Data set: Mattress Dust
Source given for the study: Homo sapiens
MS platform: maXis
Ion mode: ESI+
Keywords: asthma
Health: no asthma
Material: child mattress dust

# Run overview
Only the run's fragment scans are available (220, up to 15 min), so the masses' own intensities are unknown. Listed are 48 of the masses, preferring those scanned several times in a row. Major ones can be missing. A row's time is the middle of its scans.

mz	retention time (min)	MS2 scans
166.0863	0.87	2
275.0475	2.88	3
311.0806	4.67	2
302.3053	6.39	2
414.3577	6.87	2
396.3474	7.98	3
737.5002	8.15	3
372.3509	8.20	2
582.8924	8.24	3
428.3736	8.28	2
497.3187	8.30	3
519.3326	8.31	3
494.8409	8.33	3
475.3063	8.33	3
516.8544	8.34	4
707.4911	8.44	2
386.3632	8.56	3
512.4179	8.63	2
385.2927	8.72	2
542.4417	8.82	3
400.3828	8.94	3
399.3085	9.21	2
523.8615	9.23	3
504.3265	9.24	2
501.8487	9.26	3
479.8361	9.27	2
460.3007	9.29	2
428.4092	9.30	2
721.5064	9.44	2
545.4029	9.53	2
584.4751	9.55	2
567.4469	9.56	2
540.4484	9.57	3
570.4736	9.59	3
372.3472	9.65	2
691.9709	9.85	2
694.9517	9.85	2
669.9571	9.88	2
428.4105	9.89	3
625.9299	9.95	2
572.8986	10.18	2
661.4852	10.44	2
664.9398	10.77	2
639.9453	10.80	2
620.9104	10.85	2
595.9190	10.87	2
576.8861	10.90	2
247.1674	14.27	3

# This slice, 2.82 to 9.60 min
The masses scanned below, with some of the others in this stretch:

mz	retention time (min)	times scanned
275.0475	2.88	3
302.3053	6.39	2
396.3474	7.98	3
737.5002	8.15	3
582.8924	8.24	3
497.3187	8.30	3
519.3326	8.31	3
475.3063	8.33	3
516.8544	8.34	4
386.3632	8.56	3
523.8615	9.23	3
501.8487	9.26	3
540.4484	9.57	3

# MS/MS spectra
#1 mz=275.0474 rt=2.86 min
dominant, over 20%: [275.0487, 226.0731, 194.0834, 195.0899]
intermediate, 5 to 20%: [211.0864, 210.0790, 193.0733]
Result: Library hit: Ensulizole; C13H10N2O3S; [M+H]+; O=S(=O)(O)c1ccc2[nH]c(-c3ccccc3)nc2c1.
Peak formulas, by exact mass: 195.0899 C13H11N2+ from *c1ccc2[nH]c(-c3ccccc3)nc2c1; 211.0864 C13H11N2O+; 275.0487 C13H11N2O3S+ (precursor)

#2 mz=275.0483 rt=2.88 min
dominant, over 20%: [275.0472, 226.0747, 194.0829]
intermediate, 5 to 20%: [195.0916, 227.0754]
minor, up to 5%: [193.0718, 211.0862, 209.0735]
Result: Ensulizole, C13H10N2O3S, [M+H]+, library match (level 2). SMILES O=S(=O)(O)c1ccc2[nH]c(-c3ccccc3)nc2c1.
Peak formulas, by exact mass: 195.0916 C13H11N2+ from *c1ccc2[nH]c(-c3ccccc3)nc2c1; 211.0862 C13H11N2O+; 275.0472 C13H11N2O3S+ (precursor)

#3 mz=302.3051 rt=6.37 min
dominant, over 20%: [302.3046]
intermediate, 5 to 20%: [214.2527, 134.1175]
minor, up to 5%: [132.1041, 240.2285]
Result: Likely formula C18H40NO2 ([M]+, ion C18H40NO2+). Estimated probability 0.97. Class: Organonitrogen compounds.
Possible structures for C18H40NO2 [M]+ (probability): dodecyl-(2-hydroxy-3-methoxypropyl)-dimethylazanium, CCCCCCCCCCCC[N+](C)(C)CC(O)COC 0.25; dodecyl-[2-(2-hydroxyethoxy)ethyl]-dimethylazanium, CCCCCCCCCCCC[N+](C)(C)CCOCCO 0.08; CCCCCCCCCCCC[N+](C)(C)CCC(O)CO (in silico) 0.05; other 0.62
Peak formulas, by exact mass: 134.1175 C6H16NO2+; 214.2527 C14H32N+; 302.3046 C18H40NO2+ (precursor)

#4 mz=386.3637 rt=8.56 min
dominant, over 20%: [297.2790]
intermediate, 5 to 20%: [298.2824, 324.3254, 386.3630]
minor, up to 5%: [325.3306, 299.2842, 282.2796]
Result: The ion is C23H48NO3+. Estimated probability 0.91.
Peak formulas, by exact mass: 297.2790 C19H37O2+; 324.3254 C21H42NO+; 386.3630 C23H48NO3+ (precursor)

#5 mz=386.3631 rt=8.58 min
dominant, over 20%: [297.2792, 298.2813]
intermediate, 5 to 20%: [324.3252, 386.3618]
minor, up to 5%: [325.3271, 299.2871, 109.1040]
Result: The ion is C23H48NO3+. Estimated probability 0.91.
Peak formulas, by exact mass: 297.2792 C19H37O2+; 324.3252 C21H42NO+; 386.3618 C23H48NO3+ (precursor)

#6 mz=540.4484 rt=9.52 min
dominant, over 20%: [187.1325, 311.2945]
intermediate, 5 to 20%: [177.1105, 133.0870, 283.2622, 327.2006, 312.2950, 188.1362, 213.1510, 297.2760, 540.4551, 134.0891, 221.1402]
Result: Likely formula C28H58O8 ([M+NH4]+, ion C28H62NO8+). Estimated probability 0.90.
Possible structures for C28H58O8 [M+NH4]+ (probability): CCCCCCCCCCCCCCOCCOCCOCCOCCOCCOCCOCCO 0.45; other 0.55
Peak formulas, by exact mass: 187.1325 C10H19O3+; 283.2622 C18H35O2+; 327.2006 C14H31O8+

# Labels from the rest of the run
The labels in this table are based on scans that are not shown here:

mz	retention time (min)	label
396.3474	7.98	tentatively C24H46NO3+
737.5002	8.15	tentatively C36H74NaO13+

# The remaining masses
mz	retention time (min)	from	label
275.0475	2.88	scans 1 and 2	putatively Ensulizole, C13H10N2O3S [M+H]+, usually a lab contaminant
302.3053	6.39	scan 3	probably C18H40NO2 [M]+
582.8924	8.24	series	probably a PEG-type polymer or detergent, one of a series 44.026 Da apart in neutral mass
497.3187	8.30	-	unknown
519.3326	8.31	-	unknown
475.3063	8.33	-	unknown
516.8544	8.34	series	probably a PEG-type polymer or detergent, one of a series 44.026 Da apart in neutral mass
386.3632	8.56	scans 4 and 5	C23H48NO3+
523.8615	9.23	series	probably a PEG-type polymer or detergent, one of a series 44.026 Da apart in neutral mass
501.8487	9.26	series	probably a PEG-type polymer or detergent, one of a series 44.026 Da apart in neutral mass
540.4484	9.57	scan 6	probably C28H58O8 [M+NH4]+